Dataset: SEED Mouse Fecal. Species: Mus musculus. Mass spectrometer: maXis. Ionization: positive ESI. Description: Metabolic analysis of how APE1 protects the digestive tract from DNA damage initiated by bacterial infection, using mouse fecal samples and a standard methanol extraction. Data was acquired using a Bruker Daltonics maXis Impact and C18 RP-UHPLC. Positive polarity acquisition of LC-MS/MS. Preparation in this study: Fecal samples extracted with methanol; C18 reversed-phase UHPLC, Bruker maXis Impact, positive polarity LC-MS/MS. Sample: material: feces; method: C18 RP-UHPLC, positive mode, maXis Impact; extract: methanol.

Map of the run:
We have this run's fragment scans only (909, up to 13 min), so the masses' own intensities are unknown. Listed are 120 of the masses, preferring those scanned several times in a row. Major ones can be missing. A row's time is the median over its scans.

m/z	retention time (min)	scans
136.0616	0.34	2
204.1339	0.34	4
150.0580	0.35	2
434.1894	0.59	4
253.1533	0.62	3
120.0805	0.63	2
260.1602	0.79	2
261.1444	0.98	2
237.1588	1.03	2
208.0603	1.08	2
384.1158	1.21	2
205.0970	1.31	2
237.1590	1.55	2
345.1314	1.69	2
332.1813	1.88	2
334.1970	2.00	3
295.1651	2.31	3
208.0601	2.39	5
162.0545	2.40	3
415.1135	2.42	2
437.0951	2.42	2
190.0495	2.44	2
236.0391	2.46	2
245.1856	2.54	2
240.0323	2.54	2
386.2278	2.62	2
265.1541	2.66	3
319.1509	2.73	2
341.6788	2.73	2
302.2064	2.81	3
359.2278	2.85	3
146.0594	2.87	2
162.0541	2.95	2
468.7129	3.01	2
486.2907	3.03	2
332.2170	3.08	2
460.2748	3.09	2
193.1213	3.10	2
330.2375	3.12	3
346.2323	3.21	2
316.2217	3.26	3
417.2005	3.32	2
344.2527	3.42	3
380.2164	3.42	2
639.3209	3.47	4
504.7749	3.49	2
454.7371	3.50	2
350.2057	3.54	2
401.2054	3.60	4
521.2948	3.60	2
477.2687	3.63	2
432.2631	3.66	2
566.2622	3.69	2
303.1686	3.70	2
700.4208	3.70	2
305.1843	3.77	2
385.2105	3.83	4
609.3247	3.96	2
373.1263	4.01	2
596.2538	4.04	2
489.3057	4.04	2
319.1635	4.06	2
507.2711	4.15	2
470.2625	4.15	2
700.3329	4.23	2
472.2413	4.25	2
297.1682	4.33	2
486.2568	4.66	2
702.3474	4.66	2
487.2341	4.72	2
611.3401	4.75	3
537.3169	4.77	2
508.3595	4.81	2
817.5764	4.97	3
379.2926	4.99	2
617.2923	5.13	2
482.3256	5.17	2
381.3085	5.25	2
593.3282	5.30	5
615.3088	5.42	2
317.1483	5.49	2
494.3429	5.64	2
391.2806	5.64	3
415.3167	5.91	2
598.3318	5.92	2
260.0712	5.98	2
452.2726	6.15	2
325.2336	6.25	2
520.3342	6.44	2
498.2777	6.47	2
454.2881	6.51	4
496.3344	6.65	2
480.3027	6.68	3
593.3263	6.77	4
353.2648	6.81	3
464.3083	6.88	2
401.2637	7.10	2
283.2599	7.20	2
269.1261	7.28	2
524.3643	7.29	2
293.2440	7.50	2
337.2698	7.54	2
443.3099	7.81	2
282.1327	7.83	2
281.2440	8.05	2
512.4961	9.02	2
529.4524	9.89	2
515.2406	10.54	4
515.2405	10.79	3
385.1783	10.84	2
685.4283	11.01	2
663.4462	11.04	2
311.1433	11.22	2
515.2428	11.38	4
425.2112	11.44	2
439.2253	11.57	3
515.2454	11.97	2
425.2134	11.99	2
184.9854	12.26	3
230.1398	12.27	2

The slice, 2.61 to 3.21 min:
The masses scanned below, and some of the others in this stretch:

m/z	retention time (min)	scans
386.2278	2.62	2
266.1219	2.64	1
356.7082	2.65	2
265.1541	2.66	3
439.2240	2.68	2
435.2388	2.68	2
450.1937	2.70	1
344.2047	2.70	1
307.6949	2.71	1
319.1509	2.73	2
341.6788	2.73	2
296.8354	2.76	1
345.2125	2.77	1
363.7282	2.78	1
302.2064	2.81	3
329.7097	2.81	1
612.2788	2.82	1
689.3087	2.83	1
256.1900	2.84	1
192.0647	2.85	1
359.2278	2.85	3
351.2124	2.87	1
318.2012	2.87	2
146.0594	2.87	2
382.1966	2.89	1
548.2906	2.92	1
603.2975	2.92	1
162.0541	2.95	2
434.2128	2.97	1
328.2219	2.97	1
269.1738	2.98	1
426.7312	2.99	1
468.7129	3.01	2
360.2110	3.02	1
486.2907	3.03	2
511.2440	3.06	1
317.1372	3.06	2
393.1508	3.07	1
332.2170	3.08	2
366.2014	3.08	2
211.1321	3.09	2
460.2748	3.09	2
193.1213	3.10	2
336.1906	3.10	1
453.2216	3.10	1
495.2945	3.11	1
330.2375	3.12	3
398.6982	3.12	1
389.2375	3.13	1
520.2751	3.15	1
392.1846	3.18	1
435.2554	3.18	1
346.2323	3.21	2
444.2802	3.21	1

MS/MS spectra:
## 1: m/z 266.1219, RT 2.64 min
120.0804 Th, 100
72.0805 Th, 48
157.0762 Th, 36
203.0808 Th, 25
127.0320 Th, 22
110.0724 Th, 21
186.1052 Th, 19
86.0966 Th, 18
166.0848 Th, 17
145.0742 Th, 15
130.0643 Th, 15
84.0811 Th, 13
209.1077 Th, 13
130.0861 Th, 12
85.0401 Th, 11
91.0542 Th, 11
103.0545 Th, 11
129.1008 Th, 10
Low-mass fragments fit 86.0966 C5H12N+, 85.0401 C3H5N2O+, 84.0811 C5H10N+, 72.0805 C4H10N+. Commonly read as 86.0966 (leucine or isoleucine immonium), though other structures fit.

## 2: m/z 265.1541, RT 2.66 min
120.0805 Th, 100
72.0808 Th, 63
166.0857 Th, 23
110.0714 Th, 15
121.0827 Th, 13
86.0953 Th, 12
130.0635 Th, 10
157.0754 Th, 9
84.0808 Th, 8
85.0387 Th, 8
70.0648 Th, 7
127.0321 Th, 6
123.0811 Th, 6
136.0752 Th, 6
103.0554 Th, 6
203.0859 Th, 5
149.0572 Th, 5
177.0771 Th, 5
Likely formula C14H20N2O3 ([M+H]+, ion C14H21N2O3+). Estimated probability 0.95. Likely class: Carboxylic acids and derivatives.
Peak assignments:
- 166.0857 C9H12NO2+
- 149.0572 C9H9O2+
- 136.0752 C8H10NO+
- 130.0635 C9H8N+
- 123.0811 C8H11O+
- 120.0805 C8H10N+
- 103.0554 C8H7+
- 86.0953 C5H12N+
- 85.0387 C3H5N2O+
- 84.0808 C5H10N+
- 72.0808 C4H10N+
- 70.0648 C4H8N+

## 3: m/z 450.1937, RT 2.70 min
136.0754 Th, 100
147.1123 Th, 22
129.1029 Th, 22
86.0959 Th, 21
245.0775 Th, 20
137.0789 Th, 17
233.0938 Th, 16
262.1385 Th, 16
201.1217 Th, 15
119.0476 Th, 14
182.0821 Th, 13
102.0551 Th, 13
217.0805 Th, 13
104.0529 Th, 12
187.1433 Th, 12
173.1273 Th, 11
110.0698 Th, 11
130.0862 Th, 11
Best ion formula, uncertain: C23H32NO6S+. This ion alone may not settle the call. Estimated probability 0.59.
Peak assignments:
- 245.0775 C14H13O4+
- 233.0938 C17H13O+
- 136.0754 C8H10NO+
- 130.0862 C6H12NO2+
- 119.0476 C8H7O+
- 104.0529 C4H10NS+
- 102.0551 C4H8NO2+
- 86.0959 C5H12N+

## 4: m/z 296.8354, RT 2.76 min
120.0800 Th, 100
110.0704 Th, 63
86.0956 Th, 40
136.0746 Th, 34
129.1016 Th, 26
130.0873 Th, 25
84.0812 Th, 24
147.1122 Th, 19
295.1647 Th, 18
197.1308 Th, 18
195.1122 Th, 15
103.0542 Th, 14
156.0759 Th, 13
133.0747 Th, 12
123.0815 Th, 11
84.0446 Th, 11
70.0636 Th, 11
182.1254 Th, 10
Low-mass fragments fit 86.0956 C5H12N+, 84.0812 C5H10N+, 84.0446 C4H6NO+, 70.0636 C4H8N+. Commonly read as 86.0956 (leucine or isoleucine immonium), 84.0812 (lysine or pipecolate immonium), though other structures fit.

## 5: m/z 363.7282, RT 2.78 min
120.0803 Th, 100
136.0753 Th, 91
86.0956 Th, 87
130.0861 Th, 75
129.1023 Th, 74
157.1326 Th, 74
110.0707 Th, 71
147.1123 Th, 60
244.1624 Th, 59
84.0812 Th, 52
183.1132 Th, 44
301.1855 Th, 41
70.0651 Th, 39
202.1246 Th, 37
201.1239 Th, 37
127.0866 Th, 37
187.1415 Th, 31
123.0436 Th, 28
Low-mass fragments fit 86.0956 C5H12N+, 84.0812 C5H10N+, 70.0651 C4H8N+. Commonly read as 86.0956 (leucine or isoleucine immonium), 84.0812 (lysine or pipecolate immonium), 70.0651 (proline immonium), though other structures fit.

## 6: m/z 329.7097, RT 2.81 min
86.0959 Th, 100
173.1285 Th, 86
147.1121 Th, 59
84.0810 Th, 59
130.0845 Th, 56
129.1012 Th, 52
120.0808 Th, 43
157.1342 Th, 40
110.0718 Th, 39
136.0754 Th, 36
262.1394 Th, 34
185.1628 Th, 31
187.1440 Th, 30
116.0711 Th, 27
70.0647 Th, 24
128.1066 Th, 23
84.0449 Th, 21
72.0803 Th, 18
Low-mass fragments fit 116.0711 C5H10NO2+, 86.0959 C5H12N+, 84.0810 C5H10N+, 84.0449 C4H6NO+, 72.0803 C4H10N+, 70.0647 C4H8N+. Commonly read as 86.0959 (leucine or isoleucine immonium), 84.0810 (lysine or pipecolate immonium), 84.0449 (glutamate or glutamine fragment), though other structures fit.

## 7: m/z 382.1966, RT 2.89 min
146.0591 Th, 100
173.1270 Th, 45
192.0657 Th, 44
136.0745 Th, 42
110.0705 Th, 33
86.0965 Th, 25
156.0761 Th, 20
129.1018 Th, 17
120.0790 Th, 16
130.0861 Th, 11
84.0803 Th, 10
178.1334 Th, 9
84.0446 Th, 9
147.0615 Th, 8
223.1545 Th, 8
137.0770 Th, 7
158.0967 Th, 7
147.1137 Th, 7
Likely formula C18H27N3O6 ([M+H]+, ion C18H28N3O6+). Estimated probability 0.91.
Peak assignments:
- 223.1545 C10H23O5+
- 192.0657 C10H10NO3+
- 178.1334 C10H16N3+
- 173.1270 C8H17N2O2+
- 158.0967 C11H12N+
- 156.0761 C6H10N3O2+
- 147.1137 C6H15N2O2+
- 146.0591 C9H8NO+
- 136.0745 C8H10NO+
- 130.0861 C6H12NO2+
- 129.1018 C6H13N2O+
- 120.0790 C8H10N+
- 110.0705 C5H8N3+
- 86.0965 C5H12N+
- 84.0803 C5H10N+
- 84.0446 C4H6NO+

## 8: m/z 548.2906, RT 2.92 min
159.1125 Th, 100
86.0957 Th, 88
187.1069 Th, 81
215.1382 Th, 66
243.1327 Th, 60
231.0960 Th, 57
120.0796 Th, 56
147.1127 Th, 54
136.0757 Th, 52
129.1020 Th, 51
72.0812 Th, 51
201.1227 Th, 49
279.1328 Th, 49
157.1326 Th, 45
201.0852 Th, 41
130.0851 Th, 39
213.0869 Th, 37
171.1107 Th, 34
Low-mass fragments fit 86.0957 C5H12N+, 72.0812 C4H10N+. Commonly read as 86.0957 (leucine or isoleucine immonium), though other structures fit.

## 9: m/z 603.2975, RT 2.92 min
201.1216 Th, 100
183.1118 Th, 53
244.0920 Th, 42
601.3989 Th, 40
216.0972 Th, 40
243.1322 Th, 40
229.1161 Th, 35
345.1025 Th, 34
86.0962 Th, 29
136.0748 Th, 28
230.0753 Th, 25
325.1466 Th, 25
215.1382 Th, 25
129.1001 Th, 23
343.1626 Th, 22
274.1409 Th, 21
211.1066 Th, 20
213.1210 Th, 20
Low-mass fragments fit 86.0962 C5H12N+. Commonly read as 86.0962 (leucine or isoleucine immonium), though other structures fit.

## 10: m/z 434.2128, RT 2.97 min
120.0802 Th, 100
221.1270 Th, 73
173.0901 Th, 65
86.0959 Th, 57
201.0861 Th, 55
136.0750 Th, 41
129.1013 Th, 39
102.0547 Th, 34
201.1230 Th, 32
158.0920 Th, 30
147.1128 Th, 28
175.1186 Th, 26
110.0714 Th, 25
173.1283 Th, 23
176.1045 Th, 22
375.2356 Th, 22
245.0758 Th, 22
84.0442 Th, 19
Low-mass fragments fit 102.0547 C4H8NO2+, 86.0959 C5H12N+. Commonly read as 86.0959 (leucine or isoleucine immonium), though other structures fit.

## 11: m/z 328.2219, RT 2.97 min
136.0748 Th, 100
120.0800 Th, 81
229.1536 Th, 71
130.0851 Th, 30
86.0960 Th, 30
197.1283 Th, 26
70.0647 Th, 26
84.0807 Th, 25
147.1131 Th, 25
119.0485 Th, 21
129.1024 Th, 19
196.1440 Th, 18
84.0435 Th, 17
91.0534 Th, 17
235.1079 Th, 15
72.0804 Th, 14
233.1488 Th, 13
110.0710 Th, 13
Likely formula C16H29N3O4 ([M+H]+, ion C16H30N3O4+). Estimated probability 0.94.
Candidates for C16H29N3O4 [M+H]+, with the chance of each:
- 0.31 Diprotin B, CC(C)CC(NC(=O)C1CCCN1C(=O)C(N)C(C)C)C(=O)O
- 0.10 CCC(C)C(NC(=O)C1CCCN1C(=O)C(N)C(C)C)C(=O)O
- 0.59 something else
Peak assignments:
- 233.1488 C10H21N2O4+
- 229.1536 C11H21N2O3+
- 197.1283 C10H17N2O2+
- 196.1440 C10H18N3O+
- 147.1131 C6H15N2O2+
- 136.0748 C8H10NO+
- 130.0851 C6H12NO2+
- 129.1024 C6H13N2O+
- 120.0800 C8H10N+
- 119.0485 C8H7O+
- 110.0710 C5H8N3+
- 91.0534 C7H7+
- 86.0960 C5H12N+
- 84.0807 C5H10N+
- 84.0435 C4H6NO+
- 72.0804 C4H10N+
- 70.0647 C4H8N+

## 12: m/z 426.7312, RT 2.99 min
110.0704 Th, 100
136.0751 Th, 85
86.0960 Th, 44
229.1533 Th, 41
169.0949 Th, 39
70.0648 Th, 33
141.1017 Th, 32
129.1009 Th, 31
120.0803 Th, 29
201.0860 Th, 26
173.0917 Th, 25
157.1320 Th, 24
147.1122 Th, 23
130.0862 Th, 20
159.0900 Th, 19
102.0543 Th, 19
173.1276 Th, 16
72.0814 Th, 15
Low-mass fragments fit 102.0543 C4H8NO2+, 86.0960 C5H12N+, 72.0814 C4H10N+, 70.0648 C4H8N+. Commonly read as 86.0960 (leucine or isoleucine immonium), 70.0648 (proline immonium), though other structures fit.

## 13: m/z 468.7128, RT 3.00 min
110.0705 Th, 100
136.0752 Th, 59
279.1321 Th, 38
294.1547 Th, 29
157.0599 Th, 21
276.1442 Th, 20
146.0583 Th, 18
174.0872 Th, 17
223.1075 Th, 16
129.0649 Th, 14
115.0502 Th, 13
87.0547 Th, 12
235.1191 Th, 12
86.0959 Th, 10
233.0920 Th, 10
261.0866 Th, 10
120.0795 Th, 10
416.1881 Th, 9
Low-mass fragments fit 87.0547 C3H7N2O+, 86.0959 C5H12N+.

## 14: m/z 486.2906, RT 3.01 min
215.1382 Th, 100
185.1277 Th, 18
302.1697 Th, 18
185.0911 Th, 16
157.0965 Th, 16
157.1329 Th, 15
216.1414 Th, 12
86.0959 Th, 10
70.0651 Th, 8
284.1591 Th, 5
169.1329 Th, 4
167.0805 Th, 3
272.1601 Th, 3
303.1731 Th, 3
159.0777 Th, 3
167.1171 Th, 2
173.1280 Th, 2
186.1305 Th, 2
Likely formula C22H39N5O7 ([M+H]+, ion C22H40N5O7+). Estimated probability 0.90. Likely class: Polypeptides. This scan alone may not settle the call.
Peak assignments:
- 302.1697 C13H24N3O5+
- 284.1591 C13H22N3O4+
- 215.1382 C10H19N2O3+
- 185.1277 C9H17N2O2+
- 185.0911 C8H13N2O3+
- 157.1329 C8H17N2O+
- 157.0965 C7H13N2O2+
- 86.0959 C5H12N+
- 70.0651 C4H8N+

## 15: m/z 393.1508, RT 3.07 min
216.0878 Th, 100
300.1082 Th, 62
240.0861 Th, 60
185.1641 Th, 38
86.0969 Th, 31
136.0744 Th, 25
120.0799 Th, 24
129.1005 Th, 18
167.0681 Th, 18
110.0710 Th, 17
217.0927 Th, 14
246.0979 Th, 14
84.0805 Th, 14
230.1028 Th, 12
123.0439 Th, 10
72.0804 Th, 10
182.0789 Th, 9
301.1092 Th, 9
Tentatively COC(=O)NC(C(=O)OC)C(O)Cc1c(C)nc2n(C)c3nc[nH]c3c(=O)n12 (C16H20N6O6, [M+H]+). Estimated probability 0.52.
Candidates for C16H20N6O6 [M+H]+, with the chance of each:
- 0.52 COC(=O)NC(C(=O)OC)C(O)Cc1c(C)nc2n(C)c3nc[nH]c3c(=O)n12
- 0.48 something else
Peak assignments:
- 300.1082 C14H14N5O3+
- 182.0789 C9H12NO3+
- 136.0744 C8H10NO+
- 129.1005 C6H13N2O+
- 123.0439 C7H7O2+
- 120.0799 C8H10N+
- 110.0710 C5H8N3+
- 86.0969 C5H12N+
- 84.0805 C5H10N+
- 72.0804 C4H10N+

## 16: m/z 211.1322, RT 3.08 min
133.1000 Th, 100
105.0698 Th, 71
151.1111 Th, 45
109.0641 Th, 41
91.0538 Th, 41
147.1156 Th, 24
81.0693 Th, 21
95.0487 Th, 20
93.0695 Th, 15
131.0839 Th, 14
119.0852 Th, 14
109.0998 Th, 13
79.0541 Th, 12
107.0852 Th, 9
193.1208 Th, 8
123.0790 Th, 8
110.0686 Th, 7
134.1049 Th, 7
C12H18O3, seen as [M+H]+. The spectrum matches Jasmonic acid, CCC=CCC1C(=O)CCC1CC(=O)O (MSI level 2). Isomers are not excluded. Belongs to Fatty Acyls.
Peak assignments:
- 193.1208 C12H17O2+
- 151.1111 C10H15O+ (*C1CCC(=O)C1CC=CCC)
- 147.1156 C11H15+
- 133.1000 C10H13+
- 131.0839 C10H11+
- 123.0790 C8H11O+
- 119.0852 C9H11+
- 109.0998 C8H13+
- 109.0641 C7H9O+
- 107.0852 C8H11+
- 105.0698 C8H9+
- 95.0487 C6H7O+
- 93.0695 C7H9+
- 91.0538 C7H7+
- 81.0693 C6H9+
- 79.0541 C6H7+

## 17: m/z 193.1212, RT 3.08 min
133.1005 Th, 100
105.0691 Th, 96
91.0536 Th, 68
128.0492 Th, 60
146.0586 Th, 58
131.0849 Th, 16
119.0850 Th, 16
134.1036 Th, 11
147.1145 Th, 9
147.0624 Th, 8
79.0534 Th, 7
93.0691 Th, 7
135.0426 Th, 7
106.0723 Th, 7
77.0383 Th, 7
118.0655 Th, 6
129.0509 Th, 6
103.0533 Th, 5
Comes out with scan 16, and the two masses fit one molecule, C12H18O3, as [M+H]+ there and [M+H-H2O]+ here. The ion is then C12H17O2+.
Candidates for C12H18O3 [M+H-H2O]+, with the chance of each:
- 0.12 Jasmonic acid, CCC=CCC1C(=O)CCC1CC(=O)O
- 0.88 something else
Peak assignments:
- 147.1145 C11H15+
- 135.0426 C8H7O2+
- 133.1005 C10H13+
- 131.0849 C10H11+
- 119.0850 C9H11+
- 105.0691 C8H9+
- 103.0533 C8H7+
- 93.0691 C7H9+
- 91.0536 C7H7+
- 79.0534 C6H7+
- 77.0383 C6H5+

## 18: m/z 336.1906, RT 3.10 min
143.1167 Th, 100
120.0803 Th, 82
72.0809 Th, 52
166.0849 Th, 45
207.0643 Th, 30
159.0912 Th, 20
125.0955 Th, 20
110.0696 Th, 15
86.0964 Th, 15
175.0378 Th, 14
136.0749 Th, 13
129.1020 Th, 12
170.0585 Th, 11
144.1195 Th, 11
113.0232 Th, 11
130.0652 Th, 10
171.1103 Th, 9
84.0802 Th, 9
Best ion formula, uncertain: C17H26N3O4+. Estimated probability 0.65.
Candidates for C17H25N3O4 [M+H]+, with the chance of each:
- 0.16 Gly-Leu-Phe, CC(C)CC(NC(=O)CN)C(=O)NC(Cc1ccccc1)C(=O)O
- 0.10 Ala-Val-Phe, CC(N)C(=O)NC(C(=O)NC(Cc1ccccc1)C(=O)O)C(C)C
- 0.10 Val-Ala-Phe, CC(NC(=O)C(N)C(C)C)C(=O)NC(Cc1ccccc1)C(=O)O
- 0.64 something else
Peak assignments:
- 207.0643 C11H11O4+
- 175.0378 C10H7O3+
- 171.1103 C8H15N2O2+
- 170.0585 C11H8NO+
- 166.0849 C9H12NO2+
- 159.0912 C10H11N2+
- 143.1167 C7H15N2O+
- 136.0749 C8H10NO+
- 130.0652 C9H8N+
- 129.1020 C6H13N2O+
- 125.0955 C8H13O+
- 120.0803 C8H10N+
- 113.0232 C5H5O3+
- 110.0696 C5H8N3+
- 86.0964 C5H12N+
- 84.0802 C5H10N+
- 72.0809 C4H10N+

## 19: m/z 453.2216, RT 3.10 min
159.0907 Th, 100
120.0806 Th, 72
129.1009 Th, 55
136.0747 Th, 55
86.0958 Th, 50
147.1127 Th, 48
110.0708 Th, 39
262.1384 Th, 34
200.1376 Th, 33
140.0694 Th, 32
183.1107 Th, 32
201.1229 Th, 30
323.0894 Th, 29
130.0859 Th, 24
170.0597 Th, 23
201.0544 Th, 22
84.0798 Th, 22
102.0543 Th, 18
Low-mass fragments fit 102.0543 C4H8NO2+, 86.0958 C5H12N+, 84.0798 C5H10N+. Commonly read as 86.0958 (leucine or isoleucine immonium), 84.0798 (lysine or pipecolate immonium), though other structures fit.

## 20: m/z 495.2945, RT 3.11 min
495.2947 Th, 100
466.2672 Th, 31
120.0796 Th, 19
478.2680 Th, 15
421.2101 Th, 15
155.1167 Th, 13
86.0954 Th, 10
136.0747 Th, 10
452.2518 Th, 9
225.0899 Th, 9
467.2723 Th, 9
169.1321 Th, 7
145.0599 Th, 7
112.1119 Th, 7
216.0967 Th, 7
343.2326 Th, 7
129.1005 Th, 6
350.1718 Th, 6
Best ion formula, uncertain: C28H39N4O4+. Estimated probability 0.55.
Candidates for C28H38N4O4 [M+H]+, with the chance of each:
- 0.15 O=C1CC2NCCCNCCCCN(CCCN1)C(=O)CCc1ccc(O)c(c1)Oc1ccc2cc1 (in silico)
- 0.85 something else
Peak assignments:
- 495.2947 C28H39N4O4+ precursor
- 478.2680 C28H36N3O4+
- 466.2672 C27H36N3O4+
- 452.2518 C26H34N3O4+
- 421.2101 C25H29N2O4+
- 350.1718 C22H24NO3+
- 225.0899 C15H13O2+
- 216.0967 C8H14N3O4+
- 169.1321 C9H17N2O+
- 155.1167 C8H15N2O+
- 145.0599 C5H9N2O3+
- 136.0747 C8H10NO+
- 129.1005 C6H13N2O+
- 120.0796 C8H10N+
- 112.1119 C7H14N+
- 86.0954 C5H12N+

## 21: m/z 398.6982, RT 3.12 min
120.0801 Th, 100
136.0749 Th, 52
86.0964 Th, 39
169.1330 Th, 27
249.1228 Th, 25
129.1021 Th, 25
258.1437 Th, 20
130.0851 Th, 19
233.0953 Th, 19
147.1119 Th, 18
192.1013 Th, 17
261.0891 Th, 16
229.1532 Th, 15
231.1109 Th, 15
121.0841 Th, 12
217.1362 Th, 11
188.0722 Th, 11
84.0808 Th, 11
Low-mass fragments fit 86.0964 C5H12N+, 84.0808 C5H10N+. Commonly read as 86.0964 (leucine or isoleucine immonium), though other structures fit.

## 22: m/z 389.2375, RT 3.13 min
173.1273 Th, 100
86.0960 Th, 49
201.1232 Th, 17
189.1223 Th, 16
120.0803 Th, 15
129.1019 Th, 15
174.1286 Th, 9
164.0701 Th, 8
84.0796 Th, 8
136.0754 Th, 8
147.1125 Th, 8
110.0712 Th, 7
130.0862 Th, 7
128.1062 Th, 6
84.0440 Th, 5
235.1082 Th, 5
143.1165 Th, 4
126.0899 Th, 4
Best ion formula, uncertain: C17H33N4O6+. Estimated probability 0.69.
Peak assignments:
- 201.1232 C9H17N2O3+
- 189.1223 C8H17N2O3+
- 173.1273 C8H17N2O2+
- 164.0701 C9H10NO2+
- 147.1125 C6H15N2O2+
- 143.1165 C7H15N2O+
- 136.0754 C8H10NO+
- 130.0862 C6H12NO2+
- 129.1019 C6H13N2O+
- 128.1062 C7H14NO+
- 126.0899 C7H12NO+
- 120.0803 C8H10N+
- 110.0712 C5H8N3+
- 86.0960 C5H12N+
- 84.0796 C5H10N+
- 84.0440 C4H6NO+

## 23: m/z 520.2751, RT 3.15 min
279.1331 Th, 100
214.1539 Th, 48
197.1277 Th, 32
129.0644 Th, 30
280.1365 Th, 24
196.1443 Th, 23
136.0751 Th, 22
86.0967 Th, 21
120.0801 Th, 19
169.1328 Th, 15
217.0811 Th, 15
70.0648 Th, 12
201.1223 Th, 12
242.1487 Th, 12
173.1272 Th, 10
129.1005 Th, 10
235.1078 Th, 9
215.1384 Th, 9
Low-mass fragments fit 86.0967 C5H12N+, 70.0648 C4H8N+. Commonly read as 86.0967 (leucine or isoleucine immonium), though other structures fit.

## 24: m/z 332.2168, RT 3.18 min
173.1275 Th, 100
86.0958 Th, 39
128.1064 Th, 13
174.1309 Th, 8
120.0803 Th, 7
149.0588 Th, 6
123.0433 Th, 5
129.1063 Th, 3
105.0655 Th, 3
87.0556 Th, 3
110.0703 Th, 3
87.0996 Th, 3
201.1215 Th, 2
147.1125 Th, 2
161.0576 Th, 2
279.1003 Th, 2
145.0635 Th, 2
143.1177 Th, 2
Likely formula C15H29N3O5 ([M+H]+, ion C15H30N3O5+). Estimated probability 0.95. Likely class: Carboxylic acids and derivatives.
Candidates for C15H29N3O5 [M+H]+, with the chance of each:
- 0.16 Ser-Ile-Ile, CCC(C)C(NC(=O)C(NC(=O)C(N)CO)C(C)CC)C(=O)O
- 0.10 Ser-Ile-Leu, CCC(C)C(NC(=O)C(N)CO)C(=O)NC(CC(C)C)C(=O)O
- 0.04 Ser-Leu-Leu, CC(C)CC(NC(=O)C(CC(C)C)NC(=O)C(N)CO)C(=O)O
- 0.04 Ser-Leu-Ile, CCC(C)C(NC(=O)C(CC(C)C)NC(=O)C(N)CO)C(=O)O
- 0.66 something else
Peak assignments:
- 173.1275 C8H17N2O2+
- 149.0588 C9H9O2+
- 128.1064 C7H14NO+
- 123.0433 C7H7O2+
- 120.0803 C8H10N+
- 86.0958 C5H12N+

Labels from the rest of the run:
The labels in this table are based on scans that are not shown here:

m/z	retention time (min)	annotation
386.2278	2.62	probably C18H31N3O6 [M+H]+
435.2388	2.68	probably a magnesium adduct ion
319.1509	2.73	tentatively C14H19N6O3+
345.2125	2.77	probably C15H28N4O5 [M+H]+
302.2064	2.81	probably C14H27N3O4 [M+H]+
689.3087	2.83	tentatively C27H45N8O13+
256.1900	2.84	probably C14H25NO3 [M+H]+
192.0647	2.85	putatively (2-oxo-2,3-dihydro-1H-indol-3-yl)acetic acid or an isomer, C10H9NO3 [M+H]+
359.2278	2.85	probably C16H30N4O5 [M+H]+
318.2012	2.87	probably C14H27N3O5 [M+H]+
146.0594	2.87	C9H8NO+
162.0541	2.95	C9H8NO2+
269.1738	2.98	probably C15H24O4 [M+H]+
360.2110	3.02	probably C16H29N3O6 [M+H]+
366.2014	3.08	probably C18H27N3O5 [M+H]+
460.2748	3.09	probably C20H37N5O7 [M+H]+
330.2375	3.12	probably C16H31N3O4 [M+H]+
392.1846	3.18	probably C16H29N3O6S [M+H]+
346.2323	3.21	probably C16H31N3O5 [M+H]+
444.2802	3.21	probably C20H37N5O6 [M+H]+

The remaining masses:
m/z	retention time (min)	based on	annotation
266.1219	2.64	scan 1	unlabelled
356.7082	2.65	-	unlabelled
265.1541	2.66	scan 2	probably C14H20N2O3 [M+H]+
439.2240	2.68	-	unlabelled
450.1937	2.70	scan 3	tentatively C23H32NO6S+
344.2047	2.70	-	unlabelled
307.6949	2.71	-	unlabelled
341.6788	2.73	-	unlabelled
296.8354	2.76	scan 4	unlabelled
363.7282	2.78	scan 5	unlabelled
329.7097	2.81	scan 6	unlabelled
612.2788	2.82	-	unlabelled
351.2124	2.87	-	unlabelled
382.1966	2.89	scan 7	probably C18H27N3O6 [M+H]+
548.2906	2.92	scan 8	unlabelled
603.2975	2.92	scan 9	unlabelled
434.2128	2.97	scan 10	unlabelled
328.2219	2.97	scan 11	probably C16H29N3O4 [M+H]+
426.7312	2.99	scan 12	unlabelled
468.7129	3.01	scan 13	unlabelled
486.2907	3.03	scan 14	probably C22H39N5O7 [M+H]+
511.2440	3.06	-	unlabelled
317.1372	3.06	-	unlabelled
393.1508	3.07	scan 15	tentatively COC(=O)NC(C(=O)OC)C(O)Cc1c(C)nc2n(C)c3nc[nH]c3c(=O)n12, C16H20N6O6 [M+H]+
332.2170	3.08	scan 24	probably C15H29N3O5 [M+H]+
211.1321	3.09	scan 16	putatively Jasmonic acid, C12H18O3 [M+H]+
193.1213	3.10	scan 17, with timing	probably [M+H-H2O]+ of the molecule that gives 211.1321 (putatively Jasmonic acid)
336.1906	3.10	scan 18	tentatively C17H26N3O4+
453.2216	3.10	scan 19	unlabelled
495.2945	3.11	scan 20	tentatively C28H39N4O4+
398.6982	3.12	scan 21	unlabelled
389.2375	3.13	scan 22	tentatively C17H33N4O6+
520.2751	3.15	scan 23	unlabelled
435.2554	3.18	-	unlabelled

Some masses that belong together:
- At 3.09 min, 2 masses probably come from one molecule, putatively Jasmonic acid (C12H18O3): 211.1321 [M+H]+ and 193.1213 [M+H-H2O]+.